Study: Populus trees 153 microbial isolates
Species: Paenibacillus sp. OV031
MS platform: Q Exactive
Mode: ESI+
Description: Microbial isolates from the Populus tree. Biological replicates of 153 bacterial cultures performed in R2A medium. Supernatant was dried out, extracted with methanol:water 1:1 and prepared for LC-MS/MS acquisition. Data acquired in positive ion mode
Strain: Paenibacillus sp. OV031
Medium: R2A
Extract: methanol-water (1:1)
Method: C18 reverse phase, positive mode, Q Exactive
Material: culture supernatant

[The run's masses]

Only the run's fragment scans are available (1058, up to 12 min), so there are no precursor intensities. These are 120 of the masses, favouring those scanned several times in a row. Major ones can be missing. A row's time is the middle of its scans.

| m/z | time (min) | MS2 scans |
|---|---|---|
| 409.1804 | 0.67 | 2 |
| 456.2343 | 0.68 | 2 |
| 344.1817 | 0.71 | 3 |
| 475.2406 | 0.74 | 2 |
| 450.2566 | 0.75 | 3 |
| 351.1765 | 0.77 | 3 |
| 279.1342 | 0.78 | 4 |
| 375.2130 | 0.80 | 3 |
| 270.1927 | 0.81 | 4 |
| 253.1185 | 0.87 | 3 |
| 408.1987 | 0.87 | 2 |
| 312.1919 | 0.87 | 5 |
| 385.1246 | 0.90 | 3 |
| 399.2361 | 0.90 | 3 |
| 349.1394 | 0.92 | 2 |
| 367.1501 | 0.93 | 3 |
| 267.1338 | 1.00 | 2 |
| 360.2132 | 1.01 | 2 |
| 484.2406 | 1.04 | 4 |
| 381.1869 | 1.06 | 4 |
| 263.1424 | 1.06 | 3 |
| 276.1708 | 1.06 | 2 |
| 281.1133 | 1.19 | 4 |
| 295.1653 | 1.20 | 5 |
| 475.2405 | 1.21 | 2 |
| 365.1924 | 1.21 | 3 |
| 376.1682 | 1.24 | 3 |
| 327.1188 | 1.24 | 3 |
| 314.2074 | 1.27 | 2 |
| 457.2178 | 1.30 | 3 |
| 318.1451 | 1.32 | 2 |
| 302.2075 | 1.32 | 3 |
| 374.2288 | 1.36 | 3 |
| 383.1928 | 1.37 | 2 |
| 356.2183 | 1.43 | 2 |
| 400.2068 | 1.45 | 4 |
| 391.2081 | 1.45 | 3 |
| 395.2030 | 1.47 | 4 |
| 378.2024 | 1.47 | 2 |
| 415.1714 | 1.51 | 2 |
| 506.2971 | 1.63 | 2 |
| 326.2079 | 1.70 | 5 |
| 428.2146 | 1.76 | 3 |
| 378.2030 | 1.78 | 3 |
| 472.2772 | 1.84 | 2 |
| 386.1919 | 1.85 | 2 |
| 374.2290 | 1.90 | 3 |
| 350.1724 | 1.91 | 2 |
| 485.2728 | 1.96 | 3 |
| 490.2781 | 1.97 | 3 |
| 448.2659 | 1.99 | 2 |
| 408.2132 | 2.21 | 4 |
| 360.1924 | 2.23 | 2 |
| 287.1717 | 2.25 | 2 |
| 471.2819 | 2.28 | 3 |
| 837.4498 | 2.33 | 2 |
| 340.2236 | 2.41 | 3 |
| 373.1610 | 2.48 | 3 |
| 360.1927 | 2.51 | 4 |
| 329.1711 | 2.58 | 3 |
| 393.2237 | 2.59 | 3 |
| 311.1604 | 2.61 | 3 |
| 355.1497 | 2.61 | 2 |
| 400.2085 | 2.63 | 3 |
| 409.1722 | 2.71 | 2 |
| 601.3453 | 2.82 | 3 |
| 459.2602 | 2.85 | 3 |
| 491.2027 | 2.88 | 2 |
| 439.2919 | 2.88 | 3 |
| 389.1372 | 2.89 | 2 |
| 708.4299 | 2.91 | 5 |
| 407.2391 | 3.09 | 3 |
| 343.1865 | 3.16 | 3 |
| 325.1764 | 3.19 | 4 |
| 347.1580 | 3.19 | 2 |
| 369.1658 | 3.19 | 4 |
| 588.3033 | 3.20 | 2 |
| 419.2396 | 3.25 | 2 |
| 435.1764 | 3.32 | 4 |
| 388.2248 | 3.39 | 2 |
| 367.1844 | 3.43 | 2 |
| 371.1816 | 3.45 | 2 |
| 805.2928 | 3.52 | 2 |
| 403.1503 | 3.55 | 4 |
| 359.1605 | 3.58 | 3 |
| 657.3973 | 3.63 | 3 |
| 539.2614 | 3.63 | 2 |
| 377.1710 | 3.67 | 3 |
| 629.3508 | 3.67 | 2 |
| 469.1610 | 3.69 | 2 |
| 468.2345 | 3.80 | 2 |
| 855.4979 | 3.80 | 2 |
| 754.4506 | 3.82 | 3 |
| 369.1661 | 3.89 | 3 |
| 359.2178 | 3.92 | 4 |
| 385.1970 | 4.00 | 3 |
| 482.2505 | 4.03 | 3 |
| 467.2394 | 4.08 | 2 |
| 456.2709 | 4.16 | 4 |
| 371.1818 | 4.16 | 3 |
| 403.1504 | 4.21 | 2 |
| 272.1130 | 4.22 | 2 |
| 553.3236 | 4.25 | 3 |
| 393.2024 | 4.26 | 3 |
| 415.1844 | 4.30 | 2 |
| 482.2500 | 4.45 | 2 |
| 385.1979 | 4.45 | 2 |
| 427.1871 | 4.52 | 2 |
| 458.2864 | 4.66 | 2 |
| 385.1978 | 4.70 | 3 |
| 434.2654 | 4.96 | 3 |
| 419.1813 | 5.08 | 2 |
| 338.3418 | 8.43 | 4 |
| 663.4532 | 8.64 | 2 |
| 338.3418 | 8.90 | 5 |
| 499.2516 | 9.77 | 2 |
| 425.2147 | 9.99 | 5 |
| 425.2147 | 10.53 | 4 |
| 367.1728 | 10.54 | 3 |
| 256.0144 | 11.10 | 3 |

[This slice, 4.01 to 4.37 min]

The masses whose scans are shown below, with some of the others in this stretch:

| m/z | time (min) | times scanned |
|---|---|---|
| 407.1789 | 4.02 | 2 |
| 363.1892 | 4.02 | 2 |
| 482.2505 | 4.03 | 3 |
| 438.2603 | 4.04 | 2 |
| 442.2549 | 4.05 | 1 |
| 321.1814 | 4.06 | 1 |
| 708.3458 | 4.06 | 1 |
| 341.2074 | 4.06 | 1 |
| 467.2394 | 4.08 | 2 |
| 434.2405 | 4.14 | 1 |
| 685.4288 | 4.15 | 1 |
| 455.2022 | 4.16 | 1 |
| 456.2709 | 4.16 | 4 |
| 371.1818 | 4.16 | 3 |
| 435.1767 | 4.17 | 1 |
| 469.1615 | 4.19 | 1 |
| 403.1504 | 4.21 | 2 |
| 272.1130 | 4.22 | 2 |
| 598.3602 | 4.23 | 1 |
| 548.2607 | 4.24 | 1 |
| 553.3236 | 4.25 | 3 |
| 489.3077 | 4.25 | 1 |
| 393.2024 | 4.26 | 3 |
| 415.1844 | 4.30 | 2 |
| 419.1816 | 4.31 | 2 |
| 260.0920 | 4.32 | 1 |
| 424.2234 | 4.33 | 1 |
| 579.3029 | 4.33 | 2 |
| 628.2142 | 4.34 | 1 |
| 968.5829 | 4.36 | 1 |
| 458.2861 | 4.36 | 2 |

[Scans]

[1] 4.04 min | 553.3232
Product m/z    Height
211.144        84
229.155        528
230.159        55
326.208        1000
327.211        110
C27H45N4O8+; most likely C27H44N4O8 as [M+H]+. No structure assigned. Estimated probability 0.96. Likely class: Polypeptides.
Peak assignments: m/z 211.144 C11H19N2O2+; m/z 229.155 C11H21N2O3+; m/z 326.208 C16H28N3O4+

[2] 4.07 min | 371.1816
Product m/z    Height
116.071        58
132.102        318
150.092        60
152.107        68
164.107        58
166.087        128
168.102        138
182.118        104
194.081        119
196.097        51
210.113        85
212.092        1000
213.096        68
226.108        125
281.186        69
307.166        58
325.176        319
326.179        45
C17H27N2O7+; most likely C17H26N2O7 as [M+H]+. No structure assigned. Estimated probability 0.98. Likely class: Carboxylic acids and derivatives.
Peak assignments: m/z 116.071 C5H10NO2+; m/z 132.102 C6H14NO2+; m/z 150.092 C9H12NO+; m/z 152.107 C9H14NO+; m/z 164.107 C10H14NO+; m/z 166.087 C9H12NO2+; m/z 168.102 C9H14NO2+; m/z 182.118 C10H16NO2+ loss of C7H11NO5; m/z 194.081 C10H12NO3+ loss of C7H15NO4; m/z 196.097 C10H14NO3+ loss of C7H13NO4; m/z 210.113 C11H16NO3+ loss of C6H11NO4; m/z 212.092 C10H14NO4+ loss of C7H13NO3; m/z 226.108 C11H16NO4+ loss of C6H11NO3; m/z 281.186 C15H25N2O3+ loss of C2H2O4; m/z 307.166 C16H23N2O4+ loss of CH2O2 + H2O; m/z 325.176 C16H25N2O5+ loss of CH2O2

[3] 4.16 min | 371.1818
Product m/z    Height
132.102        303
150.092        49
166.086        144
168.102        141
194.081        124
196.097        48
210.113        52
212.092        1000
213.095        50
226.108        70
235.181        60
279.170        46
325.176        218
C17H27N2O7+; most likely C17H26N2O7 as [M+H]+. No structure assigned. Estimated probability 0.98. Likely class: Carboxylic acids and derivatives.
Peak assignments: m/z 132.102 C6H14NO2+; m/z 150.092 C9H12NO+; m/z 166.086 C9H12NO2+; m/z 168.102 C9H14NO2+; m/z 194.081 C10H12NO3+ loss of C7H15NO4; m/z 196.097 C10H14NO3+ loss of C7H13NO4; m/z 210.113 C11H16NO3+ loss of C6H11NO4; m/z 212.092 C10H14NO4+ loss of C7H13NO3; m/z 226.108 C11H16NO4+ loss of C6H11NO3; m/z 235.181 C14H23N2O+ loss of C3H4O6; m/z 279.170 C15H23N2O3+ loss of C2H4O4; m/z 325.176 C16H25N2O5+ loss of CH2O2

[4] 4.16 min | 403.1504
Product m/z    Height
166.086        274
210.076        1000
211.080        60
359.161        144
C20H23N2O7+; most likely C20H22N2O7 as [M+H]+. No structure assigned. Estimated probability 0.89. Likely class: Carboxylic acids and derivatives.
Peak assignments: m/z 166.086 C9H12NO2+; m/z 210.076 C10H12NO4+ loss of C10H11NO3; m/z 359.161 C19H23N2O5+ loss of CO2

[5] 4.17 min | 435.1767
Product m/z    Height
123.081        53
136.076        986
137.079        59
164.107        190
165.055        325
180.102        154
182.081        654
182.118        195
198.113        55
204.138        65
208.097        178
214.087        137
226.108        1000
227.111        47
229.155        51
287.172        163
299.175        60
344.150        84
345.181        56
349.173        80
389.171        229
C21H27N2O8+; most likely C21H26N2O8 as [M+H]+. No structure assigned. Estimated probability 0.90. Likely class: Carboxylic acids and derivatives.
Peak assignments: m/z 123.081 C8H11O+; m/z 136.076 C8H10NO+; m/z 164.107 C10H14NO+; m/z 165.055 C9H9O3+; m/z 180.102 C10H14NO2+; m/z 182.081 C9H12NO3+; m/z 182.118 C10H16NO2+; m/z 198.113 C10H16NO3+; m/z 204.138 C13H18NO+; m/z 208.097 C11H14NO3+; m/z 214.087 C13H12NO2+; m/z 226.108 C11H16NO4+; m/z 229.155 C11H21N2O3+; m/z 299.175 C18H23N2O2+ loss of C3H4O6; m/z 344.150 C19H22NO5+ loss of C2H5NO3; m/z 345.181 C19H25N2O4+ loss of C2H2O4; m/z 389.171 C20H25N2O6+ loss of CH2O2

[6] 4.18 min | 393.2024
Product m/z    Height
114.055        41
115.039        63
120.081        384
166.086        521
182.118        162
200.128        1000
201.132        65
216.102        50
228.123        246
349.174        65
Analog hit: Glu-Val-Phe | CC(C)C(NC(=O)C(N)CCC(=O)O)C(=O)NC(Cc1ccccc1)C(=O)O | [M+H]+ | delta -0.9952 | +CH -N. Ion C20H29N2O6+, neutral C20H28N2O6. The scaffold is a hypothesis.
Peak assignments: m/z 166.086 C9H12NO2+; m/z 182.118 C10H16NO2+; m/z 200.128 C10H18NO3+ loss of C10H11NO3; m/z 228.123 C11H18NO4+ loss of C9H11NO2

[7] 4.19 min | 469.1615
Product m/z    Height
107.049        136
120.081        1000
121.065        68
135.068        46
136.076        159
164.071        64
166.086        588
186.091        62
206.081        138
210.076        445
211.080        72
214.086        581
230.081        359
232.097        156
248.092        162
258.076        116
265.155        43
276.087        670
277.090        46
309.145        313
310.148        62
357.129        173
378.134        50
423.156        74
Ranked ion formulas (unconfirmed): C24H25N2O8+ 0.67. If C24H25N2O8+: fragment formulas: 423.156 C23H23N2O6+, 378.134 C22H20NO5+, 276.087 C14H14NO5+, 258.076 C14H12NO4+, 248.092 C13H14NO4+, 232.097 C13H14NO3+, 230.081 C13H12NO3+, 214.086 C13H12NO2+, 210.076 C10H12NO4+, 206.081 C11H12NO3+, 186.091 C12H12NO+, 166.086 C9H12NO2+, 164.071 C9H10NO2+, 136.076 C8H10NO+, 121.065 C8H9O+, 107.049 C7H7O+.

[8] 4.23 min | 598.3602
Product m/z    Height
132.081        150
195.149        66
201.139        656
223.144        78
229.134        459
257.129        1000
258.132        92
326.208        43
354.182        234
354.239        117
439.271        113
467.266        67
C32H48N5O6+; most likely C32H47N5O6 as [M+H]+. No structure assigned. Estimated probability 0.79. Likely class: Carboxylic acids and derivatives.
Peak assignments: m/z 132.081 C9H10N+; m/z 195.149 C11H19N2O+; m/z 201.139 C13H17N2+; m/z 223.144 C12H19N2O2+; m/z 229.134 C14H17N2O+; m/z 257.129 C15H17N2O2+; m/z 326.208 C16H28N3O4+; m/z 354.182 C20H24N3O3+; m/z 354.239 C18H32N3O4+; m/z 439.271 C25H35N4O3+ loss of C7H13NO3; m/z 467.266 C26H35N4O4+ loss of C6H13NO2

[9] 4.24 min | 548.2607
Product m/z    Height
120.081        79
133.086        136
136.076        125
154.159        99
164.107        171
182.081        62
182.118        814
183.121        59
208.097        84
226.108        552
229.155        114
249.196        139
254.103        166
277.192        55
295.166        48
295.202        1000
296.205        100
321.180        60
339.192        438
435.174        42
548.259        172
Tentative composition C27H38N3O9+. Estimated probability 0.54.
Peak assignments: m/z 133.086 C6H13O3+; m/z 136.076 C8H10NO+; m/z 154.159 C10H20N+; m/z 164.107 C10H14NO+; m/z 182.081 C9H12NO3+; m/z 182.118 C10H16NO2+; m/z 208.097 C11H14NO3+; m/z 226.108 C11H16NO4+; m/z 229.155 C11H21N2O3+; m/z 249.196 C15H25N2O+; m/z 254.103 C12H16NO5+; m/z 277.192 C16H25N2O2+; m/z 295.166 C15H23N2O4+; m/z 295.202 C16H27N2O3+; m/z 321.180 C17H25N2O4+; m/z 339.192 C17H27N2O5+; m/z 548.259 precursor

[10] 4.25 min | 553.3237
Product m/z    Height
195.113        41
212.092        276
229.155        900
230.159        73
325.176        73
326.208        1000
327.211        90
C27H45N4O8+; most likely C27H44N4O8 as [M+H]+. No structure assigned. Estimated probability 0.97. Likely class: Polypeptides.
Peak assignments: m/z 195.113 C10H15N2O2+; m/z 212.092 C10H14NO4+; m/z 229.155 C11H21N2O3+; m/z 325.176 C16H25N2O5+; m/z 326.208 C16H28N3O4+

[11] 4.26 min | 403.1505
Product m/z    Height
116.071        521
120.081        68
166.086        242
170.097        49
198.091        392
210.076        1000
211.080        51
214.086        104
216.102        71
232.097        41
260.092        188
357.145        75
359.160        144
C20H23N2O7+; most likely C20H22N2O7 as [M+H]+. No structure assigned. Estimated probability 0.88. Likely class: Carboxylic acids and derivatives.
Peak assignments: m/z 116.071 C5H10NO2+; m/z 166.086 C9H12NO2+; m/z 170.097 C12H12N+; m/z 198.091 C13H12NO+; m/z 210.076 C10H12NO4+ loss of C10H11NO3; m/z 214.086 C13H12NO2+ loss of C7H11NO5; m/z 216.102 C13H14NO2+ loss of C7H9NO5; m/z 232.097 C13H14NO3+ loss of C7H9NO4; m/z 260.092 C14H14NO4+ loss of C6H9NO3; m/z 357.145 C19H21N2O5+ loss of CH2O2; m/z 359.160 C19H23N2O5+ loss of CO2

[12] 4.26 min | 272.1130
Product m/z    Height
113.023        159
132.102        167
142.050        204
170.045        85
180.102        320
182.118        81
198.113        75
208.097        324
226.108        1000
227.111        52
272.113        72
C12H18NO6+; most likely C12H17NO6 as [M+H]+. No structure assigned. Estimated probability 0.96. Likely class: Carboxylic acids and derivatives.
Peak assignments: m/z 113.023 C5H5O3+ loss of C7H13NO3; m/z 132.102 C6H14NO2+ loss of C6H4O4; m/z 142.050 C6H8NO3+ loss of C6H10O3; m/z 170.045 C7H8NO4+ loss of C5H10O2; m/z 180.102 C10H14NO2+ loss of C2H4O4; m/z 182.118 C10H16NO2+ loss of C2H2O4; m/z 198.113 C10H16NO3+ loss of C2H2O3; m/z 208.097 C11H14NO3+ loss of CH2O2 + H2O; m/z 226.108 C11H16NO4+ loss of CH2O2; m/z 272.113 precursor

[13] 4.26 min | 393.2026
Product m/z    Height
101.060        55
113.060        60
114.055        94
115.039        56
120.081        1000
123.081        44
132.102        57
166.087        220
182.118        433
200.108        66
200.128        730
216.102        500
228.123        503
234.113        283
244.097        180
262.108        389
C20H29N2O6+; most likely C20H28N2O6 as [M+H]+. No structure assigned. Estimated probability 0.97. Likely class: Carboxylic acids and derivatives.
Peak assignments: m/z 101.060 C5H9O2+; m/z 113.060 C6H9O2+; m/z 114.055 C5H8NO2+; m/z 115.039 C5H7O3+; m/z 123.081 C8H11O+; m/z 132.102 C6H14NO2+; m/z 166.087 C9H12NO2+; m/z 182.118 C10H16NO2+; m/z 200.108 C13H14NO+ loss of C7H15NO5; m/z 200.128 C10H18NO3+ loss of C10H11NO3; m/z 216.102 C13H14NO2+ loss of C7H15NO4; m/z 228.123 C11H18NO4+ loss of C9H11NO2; m/z 234.113 C13H16NO3+ loss of C7H13NO3; m/z 244.097 C14H14NO3+ loss of C6H15NO3; m/z 262.108 C14H16NO4+ loss of C6H13NO2

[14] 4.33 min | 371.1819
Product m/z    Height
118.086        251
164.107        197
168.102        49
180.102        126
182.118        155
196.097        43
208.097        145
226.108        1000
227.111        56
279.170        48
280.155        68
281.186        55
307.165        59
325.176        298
C17H27N2O7+; most likely C17H26N2O7 as [M+H]+. No structure assigned. Estimated probability 0.97. Likely class: Carboxylic acids and derivatives.
Peak assignments: m/z 118.086 C5H12NO2+; m/z 164.107 C10H14NO+; m/z 168.102 C9H14NO2+; m/z 180.102 C10H14NO2+ loss of C7H13NO5; m/z 182.118 C10H16NO2+ loss of C7H11NO5; m/z 196.097 C10H14NO3+ loss of C7H13NO4; m/z 208.097 C11H14NO3+ loss of C6H13NO4; m/z 226.108 C11H16NO4+ loss of C6H11NO3; m/z 279.170 C15H23N2O3+ loss of C2H4O4; m/z 280.155 C15H22NO4+ loss of C2H5NO3; m/z 281.186 C15H25N2O3+ loss of C2H2O4; m/z 307.165 C16H23N2O4+ loss of CH2O2 + H2O; m/z 325.176 C16H25N2O5+ loss of CH2O2

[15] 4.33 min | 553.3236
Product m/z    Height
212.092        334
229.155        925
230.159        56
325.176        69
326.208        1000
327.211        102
C27H45N4O8+; most likely C27H44N4O8 as [M+H]+. No structure assigned. Estimated probability 0.97. Likely class: Polypeptides.
Peak assignments: m/z 212.092 C10H14NO4+; m/z 229.155 C11H21N2O3+; m/z 325.176 C16H25N2O5+; m/z 326.208 C16H28N3O4+

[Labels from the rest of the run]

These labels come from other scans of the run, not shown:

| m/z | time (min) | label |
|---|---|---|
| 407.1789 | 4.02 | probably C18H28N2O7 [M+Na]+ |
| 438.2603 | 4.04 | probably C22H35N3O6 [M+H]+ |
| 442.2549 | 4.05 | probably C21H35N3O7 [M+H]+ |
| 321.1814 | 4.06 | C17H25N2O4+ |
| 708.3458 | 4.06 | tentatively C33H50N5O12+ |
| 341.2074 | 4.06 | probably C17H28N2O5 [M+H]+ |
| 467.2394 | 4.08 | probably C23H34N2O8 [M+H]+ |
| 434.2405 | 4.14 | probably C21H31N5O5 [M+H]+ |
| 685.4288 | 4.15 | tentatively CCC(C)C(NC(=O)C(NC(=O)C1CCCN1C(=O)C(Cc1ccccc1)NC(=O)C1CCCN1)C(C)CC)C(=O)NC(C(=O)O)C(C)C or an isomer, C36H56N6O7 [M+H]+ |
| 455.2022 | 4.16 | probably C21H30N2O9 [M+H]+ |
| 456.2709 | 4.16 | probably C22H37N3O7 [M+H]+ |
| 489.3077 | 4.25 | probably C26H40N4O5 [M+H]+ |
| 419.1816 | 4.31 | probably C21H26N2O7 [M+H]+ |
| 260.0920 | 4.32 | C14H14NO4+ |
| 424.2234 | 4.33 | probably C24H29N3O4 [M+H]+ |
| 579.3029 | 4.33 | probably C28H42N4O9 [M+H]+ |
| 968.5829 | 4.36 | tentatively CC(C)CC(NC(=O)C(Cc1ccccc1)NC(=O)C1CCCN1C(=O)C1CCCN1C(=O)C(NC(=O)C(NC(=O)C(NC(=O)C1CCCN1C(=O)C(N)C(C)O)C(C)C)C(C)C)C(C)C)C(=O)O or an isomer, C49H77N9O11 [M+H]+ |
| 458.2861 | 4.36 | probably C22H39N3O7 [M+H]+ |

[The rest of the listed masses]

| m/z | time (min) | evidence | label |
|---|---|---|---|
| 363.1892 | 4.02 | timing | probably [M+Na]+ of the molecule that gives 341.2074 (C17H28N2O5) |
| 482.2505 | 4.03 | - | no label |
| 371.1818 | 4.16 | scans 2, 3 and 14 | probably C17H26N2O7 [M+H]+ |
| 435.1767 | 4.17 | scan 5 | probably C21H26N2O8 [M+H]+ |
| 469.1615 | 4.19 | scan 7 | no label |
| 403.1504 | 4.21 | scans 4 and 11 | probably C20H22N2O7 [M+H]+ |
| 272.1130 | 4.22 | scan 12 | probably C12H17NO6 [M+H]+ |
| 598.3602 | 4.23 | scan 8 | probably C32H47N5O6 [M+H]+ |
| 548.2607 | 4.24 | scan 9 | tentatively C27H38N3O9+ |
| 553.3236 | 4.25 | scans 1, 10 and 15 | probably C27H44N4O8 [M+H]+ |
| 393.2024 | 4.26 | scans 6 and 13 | probably C20H28N2O6 [M+H]+ |
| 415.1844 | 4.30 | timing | probably [M+Na]+ of the molecule that gives 393.2024 (C20H28N2O6) |
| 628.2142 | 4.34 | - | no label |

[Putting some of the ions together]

- At 4.06 min, 2 masses probably come from one molecule, C17H28N2O5: 341.2074 [M+H]+ and 363.1892 [M+Na]+.
- At 4.26 min, 2 masses probably come from one molecule, C20H28N2O6: 393.2024 [M+H]+ and 415.1844 [M+Na]+.